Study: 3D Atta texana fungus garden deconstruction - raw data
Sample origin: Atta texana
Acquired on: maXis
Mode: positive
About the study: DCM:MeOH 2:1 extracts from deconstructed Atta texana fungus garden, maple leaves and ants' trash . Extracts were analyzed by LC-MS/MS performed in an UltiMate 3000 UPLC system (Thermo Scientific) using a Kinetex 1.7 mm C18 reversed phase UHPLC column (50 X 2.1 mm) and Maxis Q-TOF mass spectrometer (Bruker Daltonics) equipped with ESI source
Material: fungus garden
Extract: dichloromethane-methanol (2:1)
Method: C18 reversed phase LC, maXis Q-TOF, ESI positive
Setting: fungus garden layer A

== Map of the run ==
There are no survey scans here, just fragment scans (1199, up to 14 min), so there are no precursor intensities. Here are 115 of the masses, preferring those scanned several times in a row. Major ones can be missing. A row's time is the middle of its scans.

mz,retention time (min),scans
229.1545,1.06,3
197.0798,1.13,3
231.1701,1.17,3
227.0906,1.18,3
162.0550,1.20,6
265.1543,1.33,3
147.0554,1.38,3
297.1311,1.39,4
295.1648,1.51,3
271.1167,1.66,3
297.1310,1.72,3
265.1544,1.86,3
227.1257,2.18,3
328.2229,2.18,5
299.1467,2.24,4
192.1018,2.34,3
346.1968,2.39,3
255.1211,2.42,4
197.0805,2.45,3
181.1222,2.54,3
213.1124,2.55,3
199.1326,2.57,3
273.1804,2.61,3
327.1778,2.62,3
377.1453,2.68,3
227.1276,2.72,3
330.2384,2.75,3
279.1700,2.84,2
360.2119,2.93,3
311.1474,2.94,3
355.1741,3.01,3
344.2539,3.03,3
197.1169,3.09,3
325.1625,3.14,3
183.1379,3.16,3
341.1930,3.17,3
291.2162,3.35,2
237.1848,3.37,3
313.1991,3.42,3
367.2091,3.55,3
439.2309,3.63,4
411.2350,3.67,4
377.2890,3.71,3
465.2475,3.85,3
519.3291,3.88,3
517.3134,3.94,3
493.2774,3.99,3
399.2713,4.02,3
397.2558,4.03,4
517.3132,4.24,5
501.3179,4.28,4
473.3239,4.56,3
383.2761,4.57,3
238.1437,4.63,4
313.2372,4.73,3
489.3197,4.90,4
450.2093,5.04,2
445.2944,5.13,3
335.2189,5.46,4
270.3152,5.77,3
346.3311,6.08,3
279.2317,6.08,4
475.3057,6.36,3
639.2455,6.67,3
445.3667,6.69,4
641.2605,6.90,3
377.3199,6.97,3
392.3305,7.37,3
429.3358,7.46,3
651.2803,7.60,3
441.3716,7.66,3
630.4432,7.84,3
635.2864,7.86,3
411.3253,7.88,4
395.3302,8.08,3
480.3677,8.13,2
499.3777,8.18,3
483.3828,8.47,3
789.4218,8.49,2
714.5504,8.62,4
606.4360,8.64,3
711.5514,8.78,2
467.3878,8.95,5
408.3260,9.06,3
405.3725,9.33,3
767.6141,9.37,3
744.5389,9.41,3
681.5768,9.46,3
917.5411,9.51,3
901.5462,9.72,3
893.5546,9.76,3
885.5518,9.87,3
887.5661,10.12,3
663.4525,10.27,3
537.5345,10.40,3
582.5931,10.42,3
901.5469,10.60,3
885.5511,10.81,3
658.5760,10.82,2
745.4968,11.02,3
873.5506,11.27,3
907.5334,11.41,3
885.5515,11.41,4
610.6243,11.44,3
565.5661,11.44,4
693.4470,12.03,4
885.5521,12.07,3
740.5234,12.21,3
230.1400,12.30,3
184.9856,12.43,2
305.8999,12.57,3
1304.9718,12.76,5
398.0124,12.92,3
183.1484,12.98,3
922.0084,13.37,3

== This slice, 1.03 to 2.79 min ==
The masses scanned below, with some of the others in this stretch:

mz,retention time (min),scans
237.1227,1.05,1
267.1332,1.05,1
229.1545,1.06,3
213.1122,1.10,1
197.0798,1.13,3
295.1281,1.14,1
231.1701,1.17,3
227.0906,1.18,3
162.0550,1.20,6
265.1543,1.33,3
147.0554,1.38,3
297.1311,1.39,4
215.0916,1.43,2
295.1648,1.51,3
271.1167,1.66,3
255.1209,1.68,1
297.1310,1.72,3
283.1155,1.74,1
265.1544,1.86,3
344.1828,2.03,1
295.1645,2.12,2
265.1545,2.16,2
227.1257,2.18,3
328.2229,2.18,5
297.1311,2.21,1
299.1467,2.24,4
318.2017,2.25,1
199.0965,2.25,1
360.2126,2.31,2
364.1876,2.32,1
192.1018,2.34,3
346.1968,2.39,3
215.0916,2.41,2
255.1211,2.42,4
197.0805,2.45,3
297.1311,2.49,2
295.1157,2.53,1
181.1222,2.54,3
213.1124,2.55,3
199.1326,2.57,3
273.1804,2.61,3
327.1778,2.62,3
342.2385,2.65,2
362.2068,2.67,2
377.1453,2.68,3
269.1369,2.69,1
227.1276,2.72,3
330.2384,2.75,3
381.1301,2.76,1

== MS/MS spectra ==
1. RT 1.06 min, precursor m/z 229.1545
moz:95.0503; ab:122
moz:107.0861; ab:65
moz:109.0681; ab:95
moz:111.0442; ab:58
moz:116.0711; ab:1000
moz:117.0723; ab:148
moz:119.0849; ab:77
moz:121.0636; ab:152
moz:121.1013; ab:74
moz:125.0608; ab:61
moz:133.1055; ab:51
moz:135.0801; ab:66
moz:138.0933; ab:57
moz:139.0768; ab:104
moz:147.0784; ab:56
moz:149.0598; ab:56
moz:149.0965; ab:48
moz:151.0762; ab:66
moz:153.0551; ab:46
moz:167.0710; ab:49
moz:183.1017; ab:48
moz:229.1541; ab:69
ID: Ion C11H21N2O3+, likely [M+H]+ of C11H20N2O3; structure open. Estimated probability 0.77.
Peak formulas, by exact mass:
- 107.0861: C8H11+
- 111.0442: C6H7O2+
- 116.0711: C5H10NO2+
- 119.0849: C9H11+
- 135.0801: C9H11O+
- 149.0965: C10H13O+
- 151.0762: C9H11O2+
- 183.1017: C10H15O3+
- 229.1541: C11H21N2O3+ (precursor)

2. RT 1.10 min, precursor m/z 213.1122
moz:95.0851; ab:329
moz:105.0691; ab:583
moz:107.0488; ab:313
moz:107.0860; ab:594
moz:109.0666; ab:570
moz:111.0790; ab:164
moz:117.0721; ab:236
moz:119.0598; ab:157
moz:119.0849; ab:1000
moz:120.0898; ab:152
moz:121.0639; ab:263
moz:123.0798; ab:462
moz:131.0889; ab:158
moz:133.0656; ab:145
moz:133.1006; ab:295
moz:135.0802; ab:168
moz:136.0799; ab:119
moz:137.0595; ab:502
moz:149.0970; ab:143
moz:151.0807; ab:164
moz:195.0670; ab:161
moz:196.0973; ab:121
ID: Ion formula C11H17O4+; adduct and structure open. Estimated probability 0.94.
Peak formulas, by exact mass:
- 95.0851: C7H11+
- 105.0691: C8H9+
- 107.0488: C7H7O+
- 107.0860: C8H11+
- 119.0849: C9H11+
- 121.0639: C8H9O+
- 123.0798: C8H11O+
- 133.0656: C9H9O+
- 135.0802: C9H11O+
- 137.0595: C8H9O2+
- 149.0970: C10H13O+

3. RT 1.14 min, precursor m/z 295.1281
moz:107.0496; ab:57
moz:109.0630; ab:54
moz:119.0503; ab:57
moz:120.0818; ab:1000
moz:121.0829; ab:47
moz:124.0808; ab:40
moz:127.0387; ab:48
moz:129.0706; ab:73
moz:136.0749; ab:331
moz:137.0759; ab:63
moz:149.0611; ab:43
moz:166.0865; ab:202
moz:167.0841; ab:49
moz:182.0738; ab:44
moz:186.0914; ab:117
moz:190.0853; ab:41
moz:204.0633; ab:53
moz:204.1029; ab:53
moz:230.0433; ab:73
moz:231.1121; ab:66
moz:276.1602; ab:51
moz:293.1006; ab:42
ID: Ion formula C14H19N2O5+; adduct and structure open.

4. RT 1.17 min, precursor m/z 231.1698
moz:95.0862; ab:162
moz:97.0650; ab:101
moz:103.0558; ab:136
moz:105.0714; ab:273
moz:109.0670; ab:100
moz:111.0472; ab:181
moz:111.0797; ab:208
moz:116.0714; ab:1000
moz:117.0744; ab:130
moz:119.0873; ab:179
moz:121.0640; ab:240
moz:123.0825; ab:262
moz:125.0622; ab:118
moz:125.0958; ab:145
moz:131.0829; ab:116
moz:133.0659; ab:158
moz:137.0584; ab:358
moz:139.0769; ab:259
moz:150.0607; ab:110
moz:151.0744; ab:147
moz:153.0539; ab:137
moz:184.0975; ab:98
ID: Ion C11H23N2O3+, likely [M+H]+ of C11H22N2O3; structure open. Some main peaks are unassigned, so the spectrum may be mixed.

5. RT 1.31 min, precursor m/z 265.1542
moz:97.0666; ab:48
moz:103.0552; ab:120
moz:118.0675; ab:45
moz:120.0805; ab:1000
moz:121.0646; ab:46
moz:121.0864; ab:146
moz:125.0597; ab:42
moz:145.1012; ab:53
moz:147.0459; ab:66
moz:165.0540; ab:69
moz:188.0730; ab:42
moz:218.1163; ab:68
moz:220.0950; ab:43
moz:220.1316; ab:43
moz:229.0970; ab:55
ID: Ion C14H21N2O3+, likely [M+H]+ of C14H20N2O3; structure open. Estimated probability 0.83. Class: Carboxylic acids and derivatives.
Peak formulas, by exact mass:
- 120.0805: C8H10N+
- 121.0646: C8H9O+
- 125.0597: C7H9O2+
- 165.0540: C9H9O3+
- 218.1163: C13H16NO2+
Ranked candidates for C14H20N2O3 [M+H]+:
- Phenylalanylvaline, CC(C)C(NC(=O)C(N)Cc1ccccc1)C(=O)O (0.20)
- none of these (0.80)

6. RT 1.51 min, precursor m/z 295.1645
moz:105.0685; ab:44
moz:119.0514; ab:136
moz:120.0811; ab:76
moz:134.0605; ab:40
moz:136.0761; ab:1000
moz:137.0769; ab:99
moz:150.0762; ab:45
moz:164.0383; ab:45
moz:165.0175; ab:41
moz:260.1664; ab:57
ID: Ion C15H23N2O4+, likely [M+H]+ of C15H22N2O4; structure open. Estimated probability 0.98. Class: Carboxylic acids and derivatives.
Peak formulas, by exact mass:
- 120.0811: C8H10N+
- 134.0605: C8H8NO+
- 136.0761: C8H10NO+
- 150.0762: C5H12NO4+
- 165.0175: C8H5O4+

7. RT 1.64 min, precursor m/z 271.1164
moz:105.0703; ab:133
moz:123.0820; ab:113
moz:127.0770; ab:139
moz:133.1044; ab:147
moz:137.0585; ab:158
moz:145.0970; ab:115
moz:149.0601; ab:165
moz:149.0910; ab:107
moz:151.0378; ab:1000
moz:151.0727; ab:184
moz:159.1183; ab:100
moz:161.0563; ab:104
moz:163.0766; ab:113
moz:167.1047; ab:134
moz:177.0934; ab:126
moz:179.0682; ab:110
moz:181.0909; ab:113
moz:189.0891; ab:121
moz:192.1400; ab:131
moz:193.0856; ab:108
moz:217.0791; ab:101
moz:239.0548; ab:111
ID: Tentative composition C13H19O6+. This scan alone may not settle the call.

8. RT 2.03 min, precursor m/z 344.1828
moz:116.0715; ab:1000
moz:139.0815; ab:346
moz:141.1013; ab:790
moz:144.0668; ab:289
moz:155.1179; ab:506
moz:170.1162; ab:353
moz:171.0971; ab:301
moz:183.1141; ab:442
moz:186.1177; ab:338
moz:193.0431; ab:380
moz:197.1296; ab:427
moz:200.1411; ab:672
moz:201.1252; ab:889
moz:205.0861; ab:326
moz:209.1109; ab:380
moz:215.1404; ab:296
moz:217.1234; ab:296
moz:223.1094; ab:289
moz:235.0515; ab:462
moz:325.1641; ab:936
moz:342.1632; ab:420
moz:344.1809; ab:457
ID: Precursor loses C5H7NO3 to 215.1404. Small ions: 155.1179 C8H15N2O+. Formula: undetermined. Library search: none.

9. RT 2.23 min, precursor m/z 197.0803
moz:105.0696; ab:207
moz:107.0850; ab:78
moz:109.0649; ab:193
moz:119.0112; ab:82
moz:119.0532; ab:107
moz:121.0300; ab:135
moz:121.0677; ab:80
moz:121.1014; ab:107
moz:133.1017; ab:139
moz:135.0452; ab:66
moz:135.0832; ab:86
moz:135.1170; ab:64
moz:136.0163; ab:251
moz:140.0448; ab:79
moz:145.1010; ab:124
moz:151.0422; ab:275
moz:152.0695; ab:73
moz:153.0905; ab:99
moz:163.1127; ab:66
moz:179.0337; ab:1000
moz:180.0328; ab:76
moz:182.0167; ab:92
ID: Tentative composition C10H13O4+. Some main peaks are unassigned, so the spectrum may be mixed.

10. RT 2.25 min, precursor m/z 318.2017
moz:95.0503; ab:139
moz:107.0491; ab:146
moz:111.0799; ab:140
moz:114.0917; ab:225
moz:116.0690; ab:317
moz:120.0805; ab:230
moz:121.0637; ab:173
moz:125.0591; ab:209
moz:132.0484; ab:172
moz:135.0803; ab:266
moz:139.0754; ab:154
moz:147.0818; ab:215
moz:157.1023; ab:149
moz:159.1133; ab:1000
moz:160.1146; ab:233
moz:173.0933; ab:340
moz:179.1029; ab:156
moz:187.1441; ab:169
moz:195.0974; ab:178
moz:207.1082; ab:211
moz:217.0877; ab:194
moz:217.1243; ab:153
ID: Small ions: 114.0917 C6H12NO+, 107.0491 C7H7O+. Formula: undetermined. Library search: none.

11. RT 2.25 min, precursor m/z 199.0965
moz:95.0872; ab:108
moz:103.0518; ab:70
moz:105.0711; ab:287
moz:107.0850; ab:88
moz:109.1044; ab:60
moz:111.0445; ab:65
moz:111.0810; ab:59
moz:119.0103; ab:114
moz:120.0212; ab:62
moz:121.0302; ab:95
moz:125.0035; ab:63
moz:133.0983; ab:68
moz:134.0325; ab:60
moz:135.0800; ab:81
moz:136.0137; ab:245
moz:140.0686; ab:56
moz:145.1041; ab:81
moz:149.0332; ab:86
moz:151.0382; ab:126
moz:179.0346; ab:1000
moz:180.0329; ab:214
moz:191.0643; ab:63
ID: Tentative composition C10H15O4+. Some main peaks are unassigned, so the spectrum may be mixed.

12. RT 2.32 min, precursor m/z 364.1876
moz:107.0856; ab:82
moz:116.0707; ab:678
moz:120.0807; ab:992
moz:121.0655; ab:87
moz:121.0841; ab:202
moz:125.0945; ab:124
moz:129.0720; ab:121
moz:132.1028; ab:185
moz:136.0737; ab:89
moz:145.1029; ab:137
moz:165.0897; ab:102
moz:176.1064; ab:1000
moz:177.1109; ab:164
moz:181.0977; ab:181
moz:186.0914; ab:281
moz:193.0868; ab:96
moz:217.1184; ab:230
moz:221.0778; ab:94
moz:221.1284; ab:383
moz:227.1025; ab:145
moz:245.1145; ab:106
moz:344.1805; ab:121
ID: Tentative composition C18H26N3O5+. This scan alone may not settle the call. Estimated probability 0.69.
Peak formulas, by exact mass:
- 107.0856: C8H11+
- 116.0707: C5H10NO2+
- 120.0807: C8H10N+
- 121.0655: C8H9O+
- 132.1028: C6H14NO2+
- 165.0897: C8H11N3O+•
- 176.1064: C11H14NO+
- 181.0977: C9H13N2O2+
- 186.0914: C12H12NO+
- 193.0868: C11H13O3+
- 217.1184: C9H17N2O4+
- 221.1284: C12H17N2O2+
- 227.1025: C10H15N2O4+
- 245.1145: C13H15N3O2+•
Ranked candidates for C18H25N3O5 [M+H]+:
- Phe-Thr-Pro, CC(O)C(NC(=O)C(N)Cc1ccccc1)C(=O)N1CCCC1C(=O)O (0.33)
- Thr-Phe-Pro, CC(O)C(N)C(=O)NC(Cc1ccccc1)C(=O)N1CCCC1C(=O)O (0.07)
- none of these (0.60)

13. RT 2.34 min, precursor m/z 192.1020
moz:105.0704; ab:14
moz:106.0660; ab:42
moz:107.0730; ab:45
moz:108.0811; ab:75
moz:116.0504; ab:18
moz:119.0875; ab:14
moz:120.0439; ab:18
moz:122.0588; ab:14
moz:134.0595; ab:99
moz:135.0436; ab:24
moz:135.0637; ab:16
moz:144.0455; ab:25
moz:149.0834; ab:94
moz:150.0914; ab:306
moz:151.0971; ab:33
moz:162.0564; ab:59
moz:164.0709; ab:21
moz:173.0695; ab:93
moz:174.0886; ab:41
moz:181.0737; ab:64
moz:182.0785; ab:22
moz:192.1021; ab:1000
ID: Ion formula C11H14NO2+; adduct and structure open. Estimated probability 0.99.
Peak formulas, by exact mass:
- 105.0704: C8H9+
- 106.0660: C7H8N+
- 107.0730: C7H9N+•
- 108.0811: C7H10N+
- 116.0504: C8H6N+
- 120.0439: C7H6NO+
- 134.0595: C8H8NO+
- 135.0436: C8H7O2+
- 149.0834: C9H11NO+•
- 150.0914: C9H12NO+
- 164.0709: C9H10NO2+
- 192.1021: C11H14NO2+ (precursor)

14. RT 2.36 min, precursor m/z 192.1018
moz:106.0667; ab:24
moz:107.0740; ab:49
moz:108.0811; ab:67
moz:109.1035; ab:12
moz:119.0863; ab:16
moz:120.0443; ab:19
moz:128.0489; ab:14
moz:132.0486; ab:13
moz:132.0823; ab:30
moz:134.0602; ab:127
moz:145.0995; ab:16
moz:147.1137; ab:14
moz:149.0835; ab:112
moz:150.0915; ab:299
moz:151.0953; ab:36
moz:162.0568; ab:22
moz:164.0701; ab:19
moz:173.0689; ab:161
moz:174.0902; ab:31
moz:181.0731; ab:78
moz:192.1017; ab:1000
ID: Ion formula C11H14NO2+; adduct and structure open. Estimated probability 0.99.
Peak formulas, by exact mass:
- 108.0811: C7H10N+
- 119.0863: C9H11+
- 120.0443: C7H6NO+
- 128.0489: C9H6N+
- 134.0602: C8H8NO+
- 149.0835: C9H11NO+•
- 150.0915: C9H12NO+
- 164.0701: C9H10NO2+
- 174.0902: C11H12NO+
- 192.1017: C11H14NO2+ (precursor)

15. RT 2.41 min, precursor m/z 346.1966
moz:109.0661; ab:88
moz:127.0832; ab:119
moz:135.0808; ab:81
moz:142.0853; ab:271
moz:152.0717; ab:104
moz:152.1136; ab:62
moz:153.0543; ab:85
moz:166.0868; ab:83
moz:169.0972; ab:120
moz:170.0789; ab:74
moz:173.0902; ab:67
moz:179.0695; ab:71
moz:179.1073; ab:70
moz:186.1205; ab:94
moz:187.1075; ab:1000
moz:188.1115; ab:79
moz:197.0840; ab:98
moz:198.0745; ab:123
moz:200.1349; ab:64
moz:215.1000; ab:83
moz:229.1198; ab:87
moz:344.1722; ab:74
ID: Ion C15H28N3O6+, likely [M+H]+ of C15H27N3O6; structure open. This scan alone may not settle the call. Estimated probability 0.91.
Peak formulas, by exact mass:
- 135.0808: C9H11O+
- 142.0853: C7H12NO2+
- 153.0543: C8H9O3+
- 166.0868: C9H12NO2+
- 169.0972: C8H13N2O2+
- 179.0695: C10H11O3+
- 179.1073: C11H15O2+
- 187.1075: C8H15N2O3+

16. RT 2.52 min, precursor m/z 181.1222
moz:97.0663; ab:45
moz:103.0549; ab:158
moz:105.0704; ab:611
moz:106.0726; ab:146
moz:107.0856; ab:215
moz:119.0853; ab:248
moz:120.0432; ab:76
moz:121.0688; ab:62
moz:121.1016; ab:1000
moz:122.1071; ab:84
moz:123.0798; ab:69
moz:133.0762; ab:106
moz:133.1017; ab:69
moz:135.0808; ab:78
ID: Ion formula C11H17O2+; adduct and structure open. Estimated probability 0.99.
Peak formulas, by exact mass:
- 103.0549: C8H7+
- 105.0704: C8H9+
- 107.0856: C8H11+
- 119.0853: C9H11+
- 123.0798: C8H11O+
- 135.0808: C9H11O+

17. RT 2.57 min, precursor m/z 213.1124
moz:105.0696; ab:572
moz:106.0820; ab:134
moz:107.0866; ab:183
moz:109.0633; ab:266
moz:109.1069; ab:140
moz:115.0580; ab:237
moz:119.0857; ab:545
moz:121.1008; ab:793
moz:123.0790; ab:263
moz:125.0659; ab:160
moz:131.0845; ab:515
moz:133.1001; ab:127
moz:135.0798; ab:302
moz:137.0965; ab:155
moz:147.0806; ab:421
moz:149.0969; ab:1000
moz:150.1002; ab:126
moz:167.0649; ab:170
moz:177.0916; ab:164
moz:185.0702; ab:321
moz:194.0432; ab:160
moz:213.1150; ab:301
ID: Ion formula C11H17O4+; adduct and structure open. Estimated probability 0.91.
Peak formulas, by exact mass:
- 105.0696: C8H9+
- 119.0857: C9H11+
- 131.0845: C10H11+
- 135.0798: C9H11O+
- 137.0965: C9H13O+
- 147.0806: C10H11O+
- 149.0969: C10H13O+
- 177.0916: C11H13O2+

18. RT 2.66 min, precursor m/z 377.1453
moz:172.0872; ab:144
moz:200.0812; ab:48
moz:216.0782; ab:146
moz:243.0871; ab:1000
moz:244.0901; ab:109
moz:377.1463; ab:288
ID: [M+H]+ of C17H20N4O6: Riboflavin, Cc1cc2nc3c(=O)[nH]c(=O)nc-3n(CC(O)C(O)C(O)CO)c2cc1C. Estimated probability 0.92. Class: Pteridines and derivatives.
Peak formulas, by exact mass:
- 172.0872: C10H10N3+
- 200.0812: C11H10N3O+
- 216.0782: C13H12O3+•
- 377.1463: C17H21N4O6+ (precursor)
Ranked candidates for C17H20N4O6 [M+H]+:
- Riboflavin, Cc1cc2nc3c(=O)[nH]c(=O)nc-3n(CC(O)C(O)C(O)CO)c2cc1C (0.92)
- none of these (0.08)

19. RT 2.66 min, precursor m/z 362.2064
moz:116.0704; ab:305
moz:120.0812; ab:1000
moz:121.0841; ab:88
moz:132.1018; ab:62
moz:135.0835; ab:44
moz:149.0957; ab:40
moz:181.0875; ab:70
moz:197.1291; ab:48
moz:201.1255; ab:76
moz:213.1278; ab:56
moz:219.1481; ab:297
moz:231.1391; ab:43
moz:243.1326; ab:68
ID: Ion C19H28N3O4+, likely [M+H]+ of C19H27N3O4; structure open. Estimated probability 0.83.
Peak formulas, by exact mass:
- 116.0704: C5H10NO2+
- 120.0812: C8H10N+
- 132.1018: C6H14NO2+
- 149.0957: C10H13O+
- 197.1291: C10H17N2O2+
- 213.1278: C15H17O+
- 219.1481: C13H19N2O+
- 243.1326: C11H19N2O4+
Ranked candidates for C19H27N3O4 [M+H]+:
- Phe-Val-Pro, CC(C)C(NC(=O)C(N)Cc1ccccc1)C(=O)N1CCCC1C(=O)O (0.29)
- Val-Phe-Pro, CC(C)C(N)C(=O)NC(Cc1ccccc1)C(=O)N1CCCC1C(=O)O (0.12)
- none of these (0.59)

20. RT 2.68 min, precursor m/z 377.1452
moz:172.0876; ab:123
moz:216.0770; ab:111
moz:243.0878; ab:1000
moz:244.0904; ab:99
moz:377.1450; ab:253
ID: C17H20N4O6, seen as [M+H]+. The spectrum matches Riboflavin, c1c(C)c(C)cc2nc3c(=O)[nH]c(=O)nc-3n(CC(O)C(O)C(O)CO)c12 (MSI level 2). Compound class: Organoheterocyclic compounds / Pteridines and derivatives.
Peak formulas, by exact mass:
- 172.0876: C10H10N3+
- 243.0878: C12H11N4O2+ from *n1c2nc(=O)[nH]c(=O)c-2nc2cc(C)c(C)cc21
- 377.1450: C17H21N4O6+ (precursor)

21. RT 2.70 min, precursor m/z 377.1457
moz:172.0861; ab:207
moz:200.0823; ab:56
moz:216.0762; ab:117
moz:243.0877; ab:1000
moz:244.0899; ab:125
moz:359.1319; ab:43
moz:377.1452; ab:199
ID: Level 3: C17H20N4O6 | [M+H]+ | Riboflavin or isomer | Cc1cc2nc3c(=O)[nH]c(=O)nc-3n(CC(O)C(O)C(O)CO)c2cc1C. (Pteridines and derivatives).
Peak formulas, by exact mass:
- 172.0861: C10H10N3+
- 200.0823: C11H10N3O+
- 243.0877: C12H11N4O2+
- 377.1452: C17H21N4O6+ (precursor)

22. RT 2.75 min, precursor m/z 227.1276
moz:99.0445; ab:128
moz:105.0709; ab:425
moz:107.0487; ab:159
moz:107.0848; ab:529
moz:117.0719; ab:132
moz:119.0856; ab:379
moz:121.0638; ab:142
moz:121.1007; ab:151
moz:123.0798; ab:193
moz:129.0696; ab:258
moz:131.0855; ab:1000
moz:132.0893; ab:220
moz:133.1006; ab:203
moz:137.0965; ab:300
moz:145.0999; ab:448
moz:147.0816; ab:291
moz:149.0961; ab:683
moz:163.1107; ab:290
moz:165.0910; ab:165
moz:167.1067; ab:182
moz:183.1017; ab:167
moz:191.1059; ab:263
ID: C12H18O4, [M+H]+: 12-hydroxyjasmonic acid or an isomer (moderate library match). O=C(O)CC1CCC(=O)C1CC=CCCO. Belongs to Fatty Acyls.
Peak formulas, by exact mass:
- 107.0487: C7H7O+
- 107.0848: C8H11+
- 119.0856: C9H11+
- 121.0638: C8H9O+
- 123.0798: C8H11O+
- 129.0696: C10H9+
- 131.0855: C10H11+
- 137.0965: C9H13O+
- 149.0961: C10H13O+
- 163.1107: C11H15O+
- 165.0910: C10H13O2+
- 167.1067: C10H15O2+
- 191.1059: C12H15O2+

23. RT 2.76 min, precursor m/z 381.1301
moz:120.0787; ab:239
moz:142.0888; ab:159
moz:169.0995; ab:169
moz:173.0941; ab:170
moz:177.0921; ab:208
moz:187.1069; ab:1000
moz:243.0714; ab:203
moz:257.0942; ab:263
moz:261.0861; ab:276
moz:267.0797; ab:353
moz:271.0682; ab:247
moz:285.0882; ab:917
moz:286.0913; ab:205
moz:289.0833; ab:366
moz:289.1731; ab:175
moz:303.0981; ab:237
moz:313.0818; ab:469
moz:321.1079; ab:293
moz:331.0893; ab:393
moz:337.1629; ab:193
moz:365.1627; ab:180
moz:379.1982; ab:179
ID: Precursor loses C2H4O2 to 321.1079. Formula: undetermined. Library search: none.

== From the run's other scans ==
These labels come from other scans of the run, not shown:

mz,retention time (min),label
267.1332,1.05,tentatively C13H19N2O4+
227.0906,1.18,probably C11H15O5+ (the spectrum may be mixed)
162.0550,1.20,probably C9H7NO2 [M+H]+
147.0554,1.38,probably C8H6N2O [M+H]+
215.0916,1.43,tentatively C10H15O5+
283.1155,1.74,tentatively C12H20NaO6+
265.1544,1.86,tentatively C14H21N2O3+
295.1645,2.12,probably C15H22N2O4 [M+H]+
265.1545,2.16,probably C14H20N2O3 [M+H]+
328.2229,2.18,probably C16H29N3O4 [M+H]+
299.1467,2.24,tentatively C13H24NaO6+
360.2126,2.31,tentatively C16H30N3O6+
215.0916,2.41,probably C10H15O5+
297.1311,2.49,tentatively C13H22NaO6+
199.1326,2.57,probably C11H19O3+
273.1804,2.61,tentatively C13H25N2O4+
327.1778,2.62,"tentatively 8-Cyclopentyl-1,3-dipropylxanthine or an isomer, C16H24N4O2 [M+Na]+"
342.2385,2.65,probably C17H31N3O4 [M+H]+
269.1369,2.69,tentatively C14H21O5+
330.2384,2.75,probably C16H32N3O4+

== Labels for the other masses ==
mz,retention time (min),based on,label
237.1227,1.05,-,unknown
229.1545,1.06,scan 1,probably C11H20N2O3 [M+H]+
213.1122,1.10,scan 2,C11H17O4+
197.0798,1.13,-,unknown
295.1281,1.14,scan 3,probably C14H19N2O5+
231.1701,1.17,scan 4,probably C11H22N2O3 [M+H]+ (the spectrum may be mixed)
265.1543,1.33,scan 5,probably C14H20N2O3 [M+H]+
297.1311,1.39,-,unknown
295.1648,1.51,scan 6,probably C15H22N2O4 [M+H]+
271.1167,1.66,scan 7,tentatively C13H19O6+
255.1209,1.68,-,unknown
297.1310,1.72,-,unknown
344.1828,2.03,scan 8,unknown
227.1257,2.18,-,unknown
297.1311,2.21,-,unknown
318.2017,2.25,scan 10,unknown
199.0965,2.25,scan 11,tentatively C10H15O4+ (the spectrum may be mixed)
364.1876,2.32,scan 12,tentatively C18H26N3O5+
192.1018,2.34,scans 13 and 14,C11H14NO2+
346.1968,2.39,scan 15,probably C15H27N3O6 [M+H]+
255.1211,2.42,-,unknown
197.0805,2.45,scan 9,tentatively C10H13O4+ (the spectrum may be mixed)
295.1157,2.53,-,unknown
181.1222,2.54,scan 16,C11H17O2+
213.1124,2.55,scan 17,C11H17O4+
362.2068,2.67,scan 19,probably C19H27N3O4 [M+H]+
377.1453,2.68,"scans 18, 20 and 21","Riboflavin, C17H20N4O6 [M+H]+"
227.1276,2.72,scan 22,"tentatively 12-hydroxyjasmonic acid or an isomer, C12H18O4 [M+H]+"
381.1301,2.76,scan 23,unknown